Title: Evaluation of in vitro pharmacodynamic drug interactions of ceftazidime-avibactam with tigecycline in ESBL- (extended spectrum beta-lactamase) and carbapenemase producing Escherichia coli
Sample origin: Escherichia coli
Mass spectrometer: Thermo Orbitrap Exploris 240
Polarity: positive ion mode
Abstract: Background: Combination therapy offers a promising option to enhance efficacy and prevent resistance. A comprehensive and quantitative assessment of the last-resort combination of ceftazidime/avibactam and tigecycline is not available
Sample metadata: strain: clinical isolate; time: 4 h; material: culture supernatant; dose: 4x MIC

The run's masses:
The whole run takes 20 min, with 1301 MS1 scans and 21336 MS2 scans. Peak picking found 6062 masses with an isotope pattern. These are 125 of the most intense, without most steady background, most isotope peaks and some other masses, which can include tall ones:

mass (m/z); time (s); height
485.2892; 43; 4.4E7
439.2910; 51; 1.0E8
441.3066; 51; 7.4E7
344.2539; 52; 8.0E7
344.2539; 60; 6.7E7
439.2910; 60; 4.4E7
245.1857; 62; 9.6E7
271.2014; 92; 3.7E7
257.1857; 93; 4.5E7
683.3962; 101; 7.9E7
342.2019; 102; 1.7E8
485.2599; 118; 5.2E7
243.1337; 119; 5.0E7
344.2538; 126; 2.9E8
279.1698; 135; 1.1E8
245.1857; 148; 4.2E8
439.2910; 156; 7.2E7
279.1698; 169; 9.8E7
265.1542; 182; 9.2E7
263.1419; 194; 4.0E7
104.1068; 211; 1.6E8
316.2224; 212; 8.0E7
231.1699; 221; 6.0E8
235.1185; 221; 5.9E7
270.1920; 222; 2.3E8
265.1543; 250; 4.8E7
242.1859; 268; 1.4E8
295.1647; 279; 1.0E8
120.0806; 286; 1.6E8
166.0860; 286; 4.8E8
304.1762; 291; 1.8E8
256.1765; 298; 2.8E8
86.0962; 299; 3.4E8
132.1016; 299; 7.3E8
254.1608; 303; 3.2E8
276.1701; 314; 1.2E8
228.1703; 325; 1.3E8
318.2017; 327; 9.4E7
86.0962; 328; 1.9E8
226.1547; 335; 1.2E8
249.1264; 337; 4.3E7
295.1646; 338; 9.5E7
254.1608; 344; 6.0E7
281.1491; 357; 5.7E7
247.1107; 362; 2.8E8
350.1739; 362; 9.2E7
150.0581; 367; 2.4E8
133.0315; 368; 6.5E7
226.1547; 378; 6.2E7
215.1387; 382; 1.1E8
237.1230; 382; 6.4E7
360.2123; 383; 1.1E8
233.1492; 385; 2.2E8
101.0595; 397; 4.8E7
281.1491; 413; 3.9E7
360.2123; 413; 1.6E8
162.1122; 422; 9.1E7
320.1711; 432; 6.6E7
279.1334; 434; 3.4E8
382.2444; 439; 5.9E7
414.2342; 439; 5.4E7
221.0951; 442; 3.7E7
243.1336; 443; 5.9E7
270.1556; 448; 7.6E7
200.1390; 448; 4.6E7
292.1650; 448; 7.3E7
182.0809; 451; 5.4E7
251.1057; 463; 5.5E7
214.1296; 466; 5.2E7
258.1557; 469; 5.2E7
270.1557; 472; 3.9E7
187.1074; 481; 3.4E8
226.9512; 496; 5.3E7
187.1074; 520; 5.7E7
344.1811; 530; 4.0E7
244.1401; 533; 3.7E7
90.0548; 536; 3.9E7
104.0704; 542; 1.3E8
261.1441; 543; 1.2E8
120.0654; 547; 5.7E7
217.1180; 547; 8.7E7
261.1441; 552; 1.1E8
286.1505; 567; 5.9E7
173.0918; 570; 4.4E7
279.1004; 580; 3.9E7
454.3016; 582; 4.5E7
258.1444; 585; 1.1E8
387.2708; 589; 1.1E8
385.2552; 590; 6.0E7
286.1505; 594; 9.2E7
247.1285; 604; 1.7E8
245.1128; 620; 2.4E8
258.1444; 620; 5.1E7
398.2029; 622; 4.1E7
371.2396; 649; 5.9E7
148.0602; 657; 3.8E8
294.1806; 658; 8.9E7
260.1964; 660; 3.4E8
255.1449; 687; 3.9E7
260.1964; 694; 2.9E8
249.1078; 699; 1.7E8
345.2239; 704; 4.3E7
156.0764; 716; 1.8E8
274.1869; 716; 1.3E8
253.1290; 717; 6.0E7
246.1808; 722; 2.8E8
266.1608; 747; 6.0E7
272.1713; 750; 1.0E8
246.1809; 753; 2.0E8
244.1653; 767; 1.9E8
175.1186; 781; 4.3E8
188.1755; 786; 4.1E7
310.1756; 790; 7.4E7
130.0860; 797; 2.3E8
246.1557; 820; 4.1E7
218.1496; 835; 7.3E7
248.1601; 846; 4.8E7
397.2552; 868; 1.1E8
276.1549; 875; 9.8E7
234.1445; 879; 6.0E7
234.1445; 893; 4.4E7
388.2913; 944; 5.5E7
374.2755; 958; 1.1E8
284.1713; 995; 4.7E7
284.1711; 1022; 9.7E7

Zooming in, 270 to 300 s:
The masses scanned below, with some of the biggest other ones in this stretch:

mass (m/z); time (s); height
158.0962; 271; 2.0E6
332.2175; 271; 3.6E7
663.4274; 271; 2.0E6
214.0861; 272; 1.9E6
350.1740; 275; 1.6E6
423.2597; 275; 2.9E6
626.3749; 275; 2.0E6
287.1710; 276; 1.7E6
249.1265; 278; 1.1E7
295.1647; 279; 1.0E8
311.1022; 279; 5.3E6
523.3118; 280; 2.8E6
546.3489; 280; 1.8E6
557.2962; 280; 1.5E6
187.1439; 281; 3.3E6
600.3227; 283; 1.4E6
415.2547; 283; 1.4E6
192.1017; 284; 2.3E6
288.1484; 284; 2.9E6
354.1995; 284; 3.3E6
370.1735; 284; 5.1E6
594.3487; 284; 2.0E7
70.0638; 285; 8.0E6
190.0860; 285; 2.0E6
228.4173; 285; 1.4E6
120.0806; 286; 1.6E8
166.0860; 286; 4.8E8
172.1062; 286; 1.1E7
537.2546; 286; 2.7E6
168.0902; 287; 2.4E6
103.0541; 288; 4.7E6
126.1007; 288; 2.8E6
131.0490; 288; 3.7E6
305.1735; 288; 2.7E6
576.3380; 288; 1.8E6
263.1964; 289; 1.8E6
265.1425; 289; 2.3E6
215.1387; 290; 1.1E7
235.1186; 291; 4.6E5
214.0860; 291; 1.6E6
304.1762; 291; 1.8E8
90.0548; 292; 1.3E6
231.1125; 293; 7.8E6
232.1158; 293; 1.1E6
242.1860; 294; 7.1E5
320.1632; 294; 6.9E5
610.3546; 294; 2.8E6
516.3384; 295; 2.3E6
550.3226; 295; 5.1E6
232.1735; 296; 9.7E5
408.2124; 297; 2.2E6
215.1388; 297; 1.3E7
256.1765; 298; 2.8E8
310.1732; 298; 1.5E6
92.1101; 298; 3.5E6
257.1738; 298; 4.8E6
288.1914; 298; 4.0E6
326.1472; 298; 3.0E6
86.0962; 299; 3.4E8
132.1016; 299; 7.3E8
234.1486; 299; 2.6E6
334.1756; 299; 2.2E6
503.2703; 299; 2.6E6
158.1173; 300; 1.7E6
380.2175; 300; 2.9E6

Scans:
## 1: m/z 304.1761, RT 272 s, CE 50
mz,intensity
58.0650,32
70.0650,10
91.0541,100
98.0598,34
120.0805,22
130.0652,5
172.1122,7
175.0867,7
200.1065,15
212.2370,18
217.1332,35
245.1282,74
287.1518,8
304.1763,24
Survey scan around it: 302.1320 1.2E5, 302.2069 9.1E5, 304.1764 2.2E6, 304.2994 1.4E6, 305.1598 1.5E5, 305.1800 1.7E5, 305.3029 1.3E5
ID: Likely N=C(N)NCCCC1NC(=O)C(Cc2ccccc2)NC1=O or a close isomer (C15H21N5O2, [M+H]+). Estimated probability 0.77. Likely class: Carboxylic acids and derivatives.
Peaks:
- 58.0650: C3H8N+
- 70.0650: C4H8N+
- 91.0541: C7H7+
- 98.0598: C5H8NO+
- 120.0805: C8H10N+
- 130.0652: C9H8N+
- 172.1122: C12H14N+
- 175.0867: C10H11N2O+
- 200.1065: C13H14NO+
- 217.1332: C13H17N2O+ (loss of C2H5N3O)
- 245.1282: C14H17N2O2+ (loss of CH5N3)
- 304.1763: C15H22N5O2+ precursor

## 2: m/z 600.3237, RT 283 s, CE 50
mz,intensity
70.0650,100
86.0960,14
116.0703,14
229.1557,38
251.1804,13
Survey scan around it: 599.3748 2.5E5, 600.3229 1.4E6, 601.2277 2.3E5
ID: Tentative composition C27H46N5O10+. Estimated probability 0.72.
Peaks:
- 70.0650: C4H8N+
- 86.0960: C5H12N+
- 116.0703: C5H10NO2+

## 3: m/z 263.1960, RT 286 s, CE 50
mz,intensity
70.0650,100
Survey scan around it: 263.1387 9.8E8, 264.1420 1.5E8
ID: Ion formula C12H27N2O4+; adduct and structure open. Another ion of the same compound would help confirm this. Estimated probability 0.95.
Peaks:
- 70.0650: C4H8N+

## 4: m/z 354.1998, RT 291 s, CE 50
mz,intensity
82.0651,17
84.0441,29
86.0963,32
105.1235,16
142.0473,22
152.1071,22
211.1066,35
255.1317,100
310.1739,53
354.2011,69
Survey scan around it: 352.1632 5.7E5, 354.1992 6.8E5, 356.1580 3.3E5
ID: C15H29N3NaO5+; most likely C15H29N3O5 as [M+Na]+. No structure assigned. Estimated probability 0.95.
Peaks:
- 82.0651: C5H8N+
- 84.0441: C4H6NO+
- 86.0963: C5H12N+
- 142.0473: C4H9NNaO3+
- 152.1071: C9H14NO+
- 211.1066: C10H15N2O3+
- 255.1317: C10H20N2NaO4+ (loss of C5H9NO)
- 310.1739: C13H25N3NaO4+ (loss of C2H4O)
- 354.2011: C15H29N3NaO5+ precursor

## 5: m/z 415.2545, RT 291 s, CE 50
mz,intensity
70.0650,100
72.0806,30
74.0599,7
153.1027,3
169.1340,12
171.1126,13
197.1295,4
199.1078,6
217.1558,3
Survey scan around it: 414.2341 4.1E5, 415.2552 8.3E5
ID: C19H35N4O6+; most likely C19H34N4O6 as [M+H]+. No structure assigned. Estimated probability 0.99. Likely class: Polypeptides.
Possible structures for C19H34N4O6 [M+H]+ (probability):
- CC(C)C(NC(=O)C(NC(=O)C1CCCN1C(=O)C(N)C(C)O)C(C)C)C(=O)O (in silico): 0.21
- other: 0.79
Peaks:
- 70.0650: C4H8N+
- 72.0806: C4H10N+
- 74.0599: C3H8NO+
- 169.1340: C9H17N2O+
- 171.1126: C8H15N2O2+
- 199.1078: C9H15N2O3+

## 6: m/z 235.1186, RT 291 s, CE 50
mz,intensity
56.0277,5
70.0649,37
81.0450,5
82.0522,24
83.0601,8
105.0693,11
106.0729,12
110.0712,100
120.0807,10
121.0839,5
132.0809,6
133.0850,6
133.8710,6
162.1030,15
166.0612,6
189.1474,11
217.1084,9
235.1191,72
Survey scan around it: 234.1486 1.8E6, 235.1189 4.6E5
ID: Formula C11H14N4O2, ion [M+H]+. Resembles Cyclo(his-pro) (O=C1NC(Cc2cnc[nH]2)C(=O)N2CCCC12) but not peak for peak; possibly an isomer.
Peaks:
- 70.0649: C4H8N+
- 81.0450: C4H5N2+
- 83.0601: C4H7N2+
- 110.0712: C5H8N3+
- 162.1030: C9H12N3+ (loss of C2H3NO2)
- 166.0612: C7H8N3O2+ (loss of C4H7N)
- 217.1084: C11H13N4O+ (loss of H2O)
- 235.1191: C11H15N4O2+ precursor

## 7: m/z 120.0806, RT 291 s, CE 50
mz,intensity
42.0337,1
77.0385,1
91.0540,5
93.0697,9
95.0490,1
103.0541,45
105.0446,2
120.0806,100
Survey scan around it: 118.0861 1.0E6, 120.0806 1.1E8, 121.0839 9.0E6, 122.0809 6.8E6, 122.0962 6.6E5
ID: Ion formula C8H10N+; adduct and structure open. May be an in-source fragment. Estimated probability 1.00.
Peaks:
- 91.0540: C7H7+ (loss of CH3N)
- 93.0697: C7H9+ (loss of HCN)
- 103.0541: C8H7+ (loss of NH3)
- 120.0806: C8H10N+ precursor

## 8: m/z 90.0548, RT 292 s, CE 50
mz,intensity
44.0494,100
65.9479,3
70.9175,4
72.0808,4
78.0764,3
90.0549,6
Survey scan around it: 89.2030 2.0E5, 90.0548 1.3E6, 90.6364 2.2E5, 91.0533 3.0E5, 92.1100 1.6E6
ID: Ion formula C3H8NO2+; adduct and structure open. May be an in-source fragment. Estimated probability 1.00.
Peaks:
- 44.0494: C2H6N+ (loss of CH2O2)
- 90.0549: C3H8NO2+ precursor

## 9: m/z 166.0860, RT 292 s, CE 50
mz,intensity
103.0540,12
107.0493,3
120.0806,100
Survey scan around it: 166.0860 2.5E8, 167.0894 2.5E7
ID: C9H11NO2, seen as [M+H]+. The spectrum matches Phenylalanine, NC(Cc1ccccc1)C(=O)O (MSI level 2).
Peaks:
- 103.0540: C8H7+ (loss of CH5NO2)
- 107.0493: C7H7O+ (loss of C2H5NO)
- 120.0806: C8H10N+ (loss of CH2O2)

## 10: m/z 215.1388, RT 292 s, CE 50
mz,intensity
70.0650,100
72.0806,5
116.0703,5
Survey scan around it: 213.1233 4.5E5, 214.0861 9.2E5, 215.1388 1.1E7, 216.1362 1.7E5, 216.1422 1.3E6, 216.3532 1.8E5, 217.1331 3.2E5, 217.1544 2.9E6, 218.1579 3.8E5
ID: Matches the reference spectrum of H-Pro-Val-OH. Formula C10H18N2O3, ion [M+H]+, structure CC(C)C(NC(=O)C1CCCN1)C(=O)O.
Peaks:
- 70.0650: C4H8N+ pyrrolinium (proline/pyrrolidine immonium)
- 72.0806: C4H10N+ valine immonium
- 116.0703: C5H10NO2+ (loss of C5H9NO)

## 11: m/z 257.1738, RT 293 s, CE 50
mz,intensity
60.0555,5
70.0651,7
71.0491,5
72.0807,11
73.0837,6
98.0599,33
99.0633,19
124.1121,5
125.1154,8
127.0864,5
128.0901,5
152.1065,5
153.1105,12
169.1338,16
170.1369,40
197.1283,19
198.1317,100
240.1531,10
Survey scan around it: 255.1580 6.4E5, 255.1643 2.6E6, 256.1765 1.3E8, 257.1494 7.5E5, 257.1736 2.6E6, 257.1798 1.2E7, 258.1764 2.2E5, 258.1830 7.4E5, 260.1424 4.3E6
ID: By mass alone: 124.1121 C8H14N+, 72.0807 C4H10N+, 71.0491 C4H7O+, 70.0651 C4H8N+. No formula scored well. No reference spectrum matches. The spectrum may be mixed.

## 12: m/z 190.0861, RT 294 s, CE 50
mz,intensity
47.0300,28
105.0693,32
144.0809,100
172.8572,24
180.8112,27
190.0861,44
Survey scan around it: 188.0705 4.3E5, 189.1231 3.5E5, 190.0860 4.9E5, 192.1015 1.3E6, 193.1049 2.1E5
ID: C11H12NO2+; most likely C11H11NO2 as [M+H]+. No structure assigned. Estimated probability 0.91.
Peaks:
- 105.0693: C8H9+ (loss of C3H3NO2)
- 144.0809: C10H10N+ (loss of CH2O2)
- 190.0861: C11H12NO2+ precursor

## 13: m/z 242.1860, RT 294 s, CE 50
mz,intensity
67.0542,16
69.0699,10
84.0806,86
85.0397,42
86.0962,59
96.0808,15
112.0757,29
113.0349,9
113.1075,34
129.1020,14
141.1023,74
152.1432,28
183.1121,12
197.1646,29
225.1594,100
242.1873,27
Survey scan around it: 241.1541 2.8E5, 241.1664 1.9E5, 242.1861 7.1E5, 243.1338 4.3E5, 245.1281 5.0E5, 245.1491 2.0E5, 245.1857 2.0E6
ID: C12H24N3O2+; most likely C12H23N3O2 as [M+H]+. No structure assigned. Estimated probability 0.74.
Possible structures for C12H23N3O2 [M+H]+ (probability):
- 3-(4-aminobutyl)-6-(2-methylpropyl)piperazine-2,5-dione, CC(C)CC1NC(=O)C(CCCCN)NC1=O: 0.34
- 3-(4-aminobutyl)-6-[(2S)-butan-2-yl]piperazine-2,5-dione, CCC(C)C1NC(=O)C(CCCCN)NC1=O (in silico): 0.12
- other: 0.54
Peaks:
- 67.0542: C5H7+
- 69.0699: C5H9+
- 84.0806: C5H10N+
- 85.0397: C3H5N2O+
- 86.0962: C5H12N+
- 96.0808: C6H10N+
- 112.0757: C6H10NO+
- 113.0349: C4H5N2O2+
- 113.1075: C6H13N2+
- 129.1020: C6H13N2O+
- 141.1023: C7H13N2O+
- 152.1432: C10H18N+ (loss of C2H6N2O2)
- 183.1121: C9H15N2O2+ (loss of C3H9N)
- 197.1646: C11H21N2O+ (loss of CH3NO)
- 225.1594: C12H21N2O2+ (loss of NH3)
- 242.1873: C12H24N3O2+ precursor

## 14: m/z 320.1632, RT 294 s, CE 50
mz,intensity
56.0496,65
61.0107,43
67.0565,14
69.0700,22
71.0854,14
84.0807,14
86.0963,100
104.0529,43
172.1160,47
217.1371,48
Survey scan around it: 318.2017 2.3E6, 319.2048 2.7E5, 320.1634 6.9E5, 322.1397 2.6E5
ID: C13H26N3O4S+; most likely C13H25N3O4S as [M+H]+. No structure assigned. Estimated probability 0.99. Likely class: Carboxylic acids and derivatives.
Possible structures for C13H25N3O4S [M+H]+ (probability):
- Met-Ile-Gly, CCC(C)C(NC(=O)C(N)CCSC)C(=O)NCC(=O)O: 0.35
- Met-Leu-Gly, CSCCC(N)C(=O)NC(CC(C)C)C(=O)NCC(=O)O: 0.08
- other: 0.57
Peaks:
- 56.0496: C3H6N+
- 61.0107: C2H5S+
- 69.0700: C5H9+
- 71.0854: C5H11+
- 84.0807: C5H10N+
- 86.0963: C5H12N+
- 104.0529: C4H10NS+
- 172.1160: C9H18NS+
- 217.1371: C10H21N2OS+

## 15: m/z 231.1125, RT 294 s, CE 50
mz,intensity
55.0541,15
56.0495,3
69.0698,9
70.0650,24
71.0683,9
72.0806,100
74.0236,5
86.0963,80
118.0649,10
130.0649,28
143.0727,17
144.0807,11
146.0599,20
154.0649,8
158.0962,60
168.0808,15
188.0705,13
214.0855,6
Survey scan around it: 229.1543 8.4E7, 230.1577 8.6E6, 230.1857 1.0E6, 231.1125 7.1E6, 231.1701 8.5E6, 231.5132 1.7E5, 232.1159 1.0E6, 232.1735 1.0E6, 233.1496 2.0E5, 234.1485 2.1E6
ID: [M+H]+ of C13H14N2O2, probably Tetrahydroharman-3-carboxylic acid, CC1NC(C(=O)O)Cc2c1[nH]c1ccccc21. Estimated probability 0.76. The spectrum may be mixed.
Possible structures for C13H14N2O2 [M+H]+ (probability):
- Tetrahydroharman-3-carboxylic acid, CC1NC(C(=O)O)Cc2c1[nH]c1ccccc21: 0.76
- CC1c2c([nH]c3ccccc23)CNC1C(=O)O: 0.04
- other: 0.20
Peaks:
- 55.0541: C4H7+
- 69.0698: C5H9+
- 70.0650: C4H8N+
- 72.0806: C4H10N+
- 74.0236: C2H4NO2+
- 118.0649: C8H8N+
- 130.0649: C9H8N+ indolylmethyl (quinolinium)
- 143.0727: C10H9N+•
- 144.0807: C10H10N+ (loss of C3H5NO2)
- 146.0599: C9H8NO+ (loss of C4H7NO)
- 154.0649: C11H8N+ (loss of C2H7NO2)
- 158.0962: C11H12N+ (loss of C2H3NO2)
- 168.0808: C12H10N+ (loss of CH5NO2)
- 188.0705: C11H10NO2+ (loss of C2H5N)
- 214.0855: C13H12NO2+ (loss of NH3)

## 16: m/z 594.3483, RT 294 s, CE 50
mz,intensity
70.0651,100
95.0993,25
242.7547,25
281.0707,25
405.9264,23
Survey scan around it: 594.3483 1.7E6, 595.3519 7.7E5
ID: Tentative composition C29H48N5O8+. This scan alone may not settle the call. Estimated probability 0.77.
Peaks:
- 70.0651: C4H8N+

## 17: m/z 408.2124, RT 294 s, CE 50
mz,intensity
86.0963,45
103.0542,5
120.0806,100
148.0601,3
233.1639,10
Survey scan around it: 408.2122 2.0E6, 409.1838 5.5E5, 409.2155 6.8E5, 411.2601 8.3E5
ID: C20H30N3O6+; most likely C20H29N3O6 as [M+H]+. No structure assigned. Estimated probability 0.97. Likely class: Polypeptides.
Possible structures for C20H29N3O6 [M+H]+ (probability):
- Leu-Phe-Glu, CC(C)CC(N)C(=O)NC(Cc1ccccc1)C(=O)NC(CCC(=O)O)C(=O)O: 0.28
- Ile-Phe-Glu, CCC(C)C(N)C(=O)NC(Cc1ccccc1)C(=O)NC(CCC(=O)O)C(=O)O: 0.17
- other: 0.55
Peaks:
- 86.0963: C5H12N+
- 103.0542: C8H7+
- 120.0806: C8H10N+
- 233.1639: C14H21N2O+

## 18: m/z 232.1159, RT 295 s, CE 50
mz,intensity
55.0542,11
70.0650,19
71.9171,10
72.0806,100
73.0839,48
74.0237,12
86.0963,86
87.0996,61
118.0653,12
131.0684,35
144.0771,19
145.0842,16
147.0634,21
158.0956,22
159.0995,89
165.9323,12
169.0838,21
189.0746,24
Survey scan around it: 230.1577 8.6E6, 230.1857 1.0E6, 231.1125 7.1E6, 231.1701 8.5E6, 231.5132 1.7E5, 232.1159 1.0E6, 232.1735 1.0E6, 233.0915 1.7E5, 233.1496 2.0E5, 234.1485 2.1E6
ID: Ion formula C13H15N2O2+; adduct and structure open. What was isolated is the M+1 isotope of that ion. The spectrum may be mixed.

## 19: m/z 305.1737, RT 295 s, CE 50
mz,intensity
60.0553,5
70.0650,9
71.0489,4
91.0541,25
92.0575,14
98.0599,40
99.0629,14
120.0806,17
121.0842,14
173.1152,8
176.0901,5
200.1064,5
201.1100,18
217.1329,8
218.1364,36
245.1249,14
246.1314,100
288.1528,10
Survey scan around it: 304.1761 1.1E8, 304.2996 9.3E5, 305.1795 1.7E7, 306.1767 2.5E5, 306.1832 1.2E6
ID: By mass alone: 120.0806 C8H10N+, 98.0599 C5H8NO+, 91.0541 C7H7+, 70.0650 C4H8N+. No formula scored well. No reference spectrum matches. The spectrum may be mixed.

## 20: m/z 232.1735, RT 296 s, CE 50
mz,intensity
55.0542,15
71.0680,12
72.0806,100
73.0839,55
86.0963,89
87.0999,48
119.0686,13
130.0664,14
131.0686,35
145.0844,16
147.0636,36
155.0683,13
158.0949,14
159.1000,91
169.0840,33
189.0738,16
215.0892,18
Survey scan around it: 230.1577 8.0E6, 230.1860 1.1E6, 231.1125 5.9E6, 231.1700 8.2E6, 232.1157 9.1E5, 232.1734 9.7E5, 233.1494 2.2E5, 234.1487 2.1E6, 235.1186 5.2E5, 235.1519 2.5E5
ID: Ion formula C11H23N2O3+; adduct and structure open. What was isolated is the M+1 isotope of that ion.

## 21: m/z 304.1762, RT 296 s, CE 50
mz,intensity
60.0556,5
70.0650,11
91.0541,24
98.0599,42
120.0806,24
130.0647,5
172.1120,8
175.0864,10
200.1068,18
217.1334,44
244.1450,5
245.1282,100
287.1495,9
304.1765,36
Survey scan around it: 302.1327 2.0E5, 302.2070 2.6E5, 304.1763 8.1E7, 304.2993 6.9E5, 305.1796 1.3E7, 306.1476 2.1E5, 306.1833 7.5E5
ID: Likely N=C(N)NCCCC1NC(=O)C(Cc2ccccc2)NC1=O or a close isomer (C15H21N5O2, [M+H]+). Estimated probability 0.74. Likely class: Carboxylic acids and derivatives.
Peaks:
- 70.0650: C4H8N+
- 91.0541: C7H7+
- 98.0599: C5H8NO+
- 120.0806: C8H10N+
- 130.0647: C9H8N+
- 172.1120: C12H14N+
- 175.0864: C10H11N2O+
- 200.1068: C13H14NO+
- 217.1334: C13H17N2O+ (loss of C2H5N3O)
- 244.1450: C14H18N3O+ (loss of CH4N2O)
- 245.1282: C14H17N2O2+ (loss of CH5N3)
- 287.1495: C15H19N4O2+ (loss of NH3)
- 304.1765: C15H22N5O2+ precursor

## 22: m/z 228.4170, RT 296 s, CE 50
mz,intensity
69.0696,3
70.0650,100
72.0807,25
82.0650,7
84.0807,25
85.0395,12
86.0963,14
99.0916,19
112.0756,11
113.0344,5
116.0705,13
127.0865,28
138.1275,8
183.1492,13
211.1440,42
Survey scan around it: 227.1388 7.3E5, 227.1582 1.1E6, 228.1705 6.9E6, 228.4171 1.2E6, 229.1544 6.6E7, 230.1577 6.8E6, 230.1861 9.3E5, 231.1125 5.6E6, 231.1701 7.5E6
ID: No formula scored well. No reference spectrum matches. The spectrum may be mixed.

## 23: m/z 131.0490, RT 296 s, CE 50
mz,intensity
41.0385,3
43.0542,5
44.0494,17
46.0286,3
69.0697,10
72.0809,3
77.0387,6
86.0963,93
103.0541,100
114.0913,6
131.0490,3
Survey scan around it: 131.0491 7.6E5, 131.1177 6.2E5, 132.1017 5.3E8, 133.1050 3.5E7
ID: Losses from the precursor: CO to 103.0541. By mass alone: 103.0541 C8H7+, 77.0387 C6H5+, 69.0697 C5H9+. No formula scored well. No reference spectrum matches.

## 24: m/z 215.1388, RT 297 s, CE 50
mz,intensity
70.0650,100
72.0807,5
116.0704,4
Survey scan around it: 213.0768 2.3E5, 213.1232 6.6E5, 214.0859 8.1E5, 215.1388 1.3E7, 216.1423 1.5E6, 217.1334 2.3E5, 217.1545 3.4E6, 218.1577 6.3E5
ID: Likely H-Pro-Val-OH, CC(C)C(NC(=O)C1CCCN1)C(=O)O or a close isomer (C10H18N2O3, [M+H]+). Estimated probability 0.78. Likely class: Carboxylic acids and derivatives.
Peaks:
- 70.0650: C4H8N+
- 72.0807: C4H10N+

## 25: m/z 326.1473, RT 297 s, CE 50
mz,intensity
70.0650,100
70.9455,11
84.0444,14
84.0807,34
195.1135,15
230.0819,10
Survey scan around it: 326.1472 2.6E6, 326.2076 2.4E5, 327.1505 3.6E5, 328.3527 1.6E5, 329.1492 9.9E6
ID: C13H25KN3O4+; most likely C13H25N3O4 as [M+K]+. No structure assigned. Another ion of the same compound would help confirm this. Estimated probability 0.84.
Peaks:
- 70.0650: C4H8N+
- 84.0444: C4H6NO+
- 84.0807: C5H10N+
- 230.0819: C11H15KN2O+•

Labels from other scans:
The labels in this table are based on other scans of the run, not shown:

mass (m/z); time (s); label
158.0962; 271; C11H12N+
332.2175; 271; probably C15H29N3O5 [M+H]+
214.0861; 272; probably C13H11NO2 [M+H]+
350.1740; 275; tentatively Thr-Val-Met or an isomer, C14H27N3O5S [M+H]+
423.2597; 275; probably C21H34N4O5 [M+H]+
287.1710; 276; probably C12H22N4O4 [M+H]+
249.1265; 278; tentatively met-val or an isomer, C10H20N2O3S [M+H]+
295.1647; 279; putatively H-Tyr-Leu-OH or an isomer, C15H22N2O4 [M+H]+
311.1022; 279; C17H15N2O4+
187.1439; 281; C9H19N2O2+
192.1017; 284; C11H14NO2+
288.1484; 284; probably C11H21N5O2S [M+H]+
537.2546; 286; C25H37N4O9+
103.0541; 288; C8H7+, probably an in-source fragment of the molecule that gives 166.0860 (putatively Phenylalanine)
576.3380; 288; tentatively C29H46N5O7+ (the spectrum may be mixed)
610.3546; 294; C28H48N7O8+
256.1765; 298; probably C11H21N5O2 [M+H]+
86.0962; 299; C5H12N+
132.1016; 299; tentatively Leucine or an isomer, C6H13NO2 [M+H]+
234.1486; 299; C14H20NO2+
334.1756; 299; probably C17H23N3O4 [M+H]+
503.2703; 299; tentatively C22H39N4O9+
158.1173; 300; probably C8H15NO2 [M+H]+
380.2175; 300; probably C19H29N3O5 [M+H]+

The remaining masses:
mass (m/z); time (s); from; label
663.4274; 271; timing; probably [2M+H]+ of the molecule that gives 332.2175 (C15H29N3O5)
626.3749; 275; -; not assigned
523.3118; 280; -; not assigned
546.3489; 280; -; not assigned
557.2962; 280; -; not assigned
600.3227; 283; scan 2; tentatively C27H46N5O10+
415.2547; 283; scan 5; probably C19H34N4O6 [M+H]+
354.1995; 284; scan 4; probably C15H29N3O5 [M+Na]+
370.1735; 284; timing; probably [M+K]+ of the molecule that gives 354.1995 (C15H29N3O5)
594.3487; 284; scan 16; tentatively C29H48N5O8+
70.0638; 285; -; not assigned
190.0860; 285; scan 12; probably C11H11NO2 [M+H]+
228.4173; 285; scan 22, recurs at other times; not assigned (perhaps background, or a peak's tail)
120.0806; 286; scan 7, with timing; C8H10N+, probably an in-source fragment of the molecule that gives 166.0860 (putatively Phenylalanine)
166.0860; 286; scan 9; putatively Phenylalanine, C9H11NO2 [M+H]+
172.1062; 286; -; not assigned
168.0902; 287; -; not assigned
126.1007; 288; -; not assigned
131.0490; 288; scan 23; not assigned
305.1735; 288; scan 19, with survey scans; probably an isotope peak of 304.1762
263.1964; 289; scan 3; probably C12H27N2O4+
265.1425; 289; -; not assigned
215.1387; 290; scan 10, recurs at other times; putatively H-Pro-Val-OH, C10H18N2O3 [M+H]+ (perhaps background, or a peak's tail)
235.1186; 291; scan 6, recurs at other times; tentatively Cyclo(his-pro) or an isomer, C11H14N4O2 [M+H]+ (perhaps background, or a peak's tail)
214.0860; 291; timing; probably [M+H-NH3]+ of the molecule that gives 231.1125 (likely Tetrahydroharman-3-carboxylic acid)
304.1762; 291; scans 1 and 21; likely N=C(N)NCCCC1NC(=O)C(Cc2ccccc2)NC1=O or an isomer, C15H21N5O2 [M+H]+
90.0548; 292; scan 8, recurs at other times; C3H8NO2+ (perhaps background, or a peak's tail)
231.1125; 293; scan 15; likely Tetrahydroharman-3-carboxylic acid, C13H14N2O2 [M+H]+ (the spectrum may be mixed)
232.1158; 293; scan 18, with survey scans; probably an isotope peak of 231.1125
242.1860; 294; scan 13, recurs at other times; probably C12H23N3O2 [M+H]+ (perhaps background, or a peak's tail)
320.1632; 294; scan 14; probably C13H25N3O4S [M+H]+
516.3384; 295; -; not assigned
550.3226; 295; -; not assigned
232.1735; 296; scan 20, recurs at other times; perhaps an isotope peak of C11H23N2O3+ (perhaps background, or a peak's tail)
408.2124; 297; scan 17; probably C20H29N3O6 [M+H]+
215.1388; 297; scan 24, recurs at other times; likely H-Pro-Val-OH or an isomer, C10H18N2O3 [M+H]+ (perhaps background, or a peak's tail)
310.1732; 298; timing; probably [M+Na]+ of the molecule that gives 326.1472 (C13H25N3O4)
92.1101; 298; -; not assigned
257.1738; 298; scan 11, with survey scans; probably an isotope peak of 256.1765
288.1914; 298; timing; probably [M+H]+ of the molecule that gives 326.1472 (C13H25N3O4)
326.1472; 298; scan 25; probably C13H25N3O4 [M+K]+

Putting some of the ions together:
- At 271 s, 2 masses probably come from one molecule, C15H29N3O5: 332.2175 [M+H]+ and 663.4274 [2M+H]+.
- At 284 s, 2 masses probably come from one molecule, C15H29N3O5: 354.1995 [M+Na]+ and 370.1735 [M+K]+.
- At 286 s, 3 masses probably come from one molecule, putatively Phenylalanine (C9H11NO2): 166.0860 [M+H]+, 103.0541 fragment and 120.0806 fragment.
- At 293 s, 2 masses probably come from one molecule, likely Tetrahydroharman-3-carboxylic acid (C13H14N2O2): 231.1125 [M+H]+ and 214.0860 [M+H-NH3]+.
- At 298 s, 3 masses probably come from one molecule, C13H25N3O4: 326.1472 [M+K]+, 288.1914 [M+H]+ and 310.1732 [M+Na]+.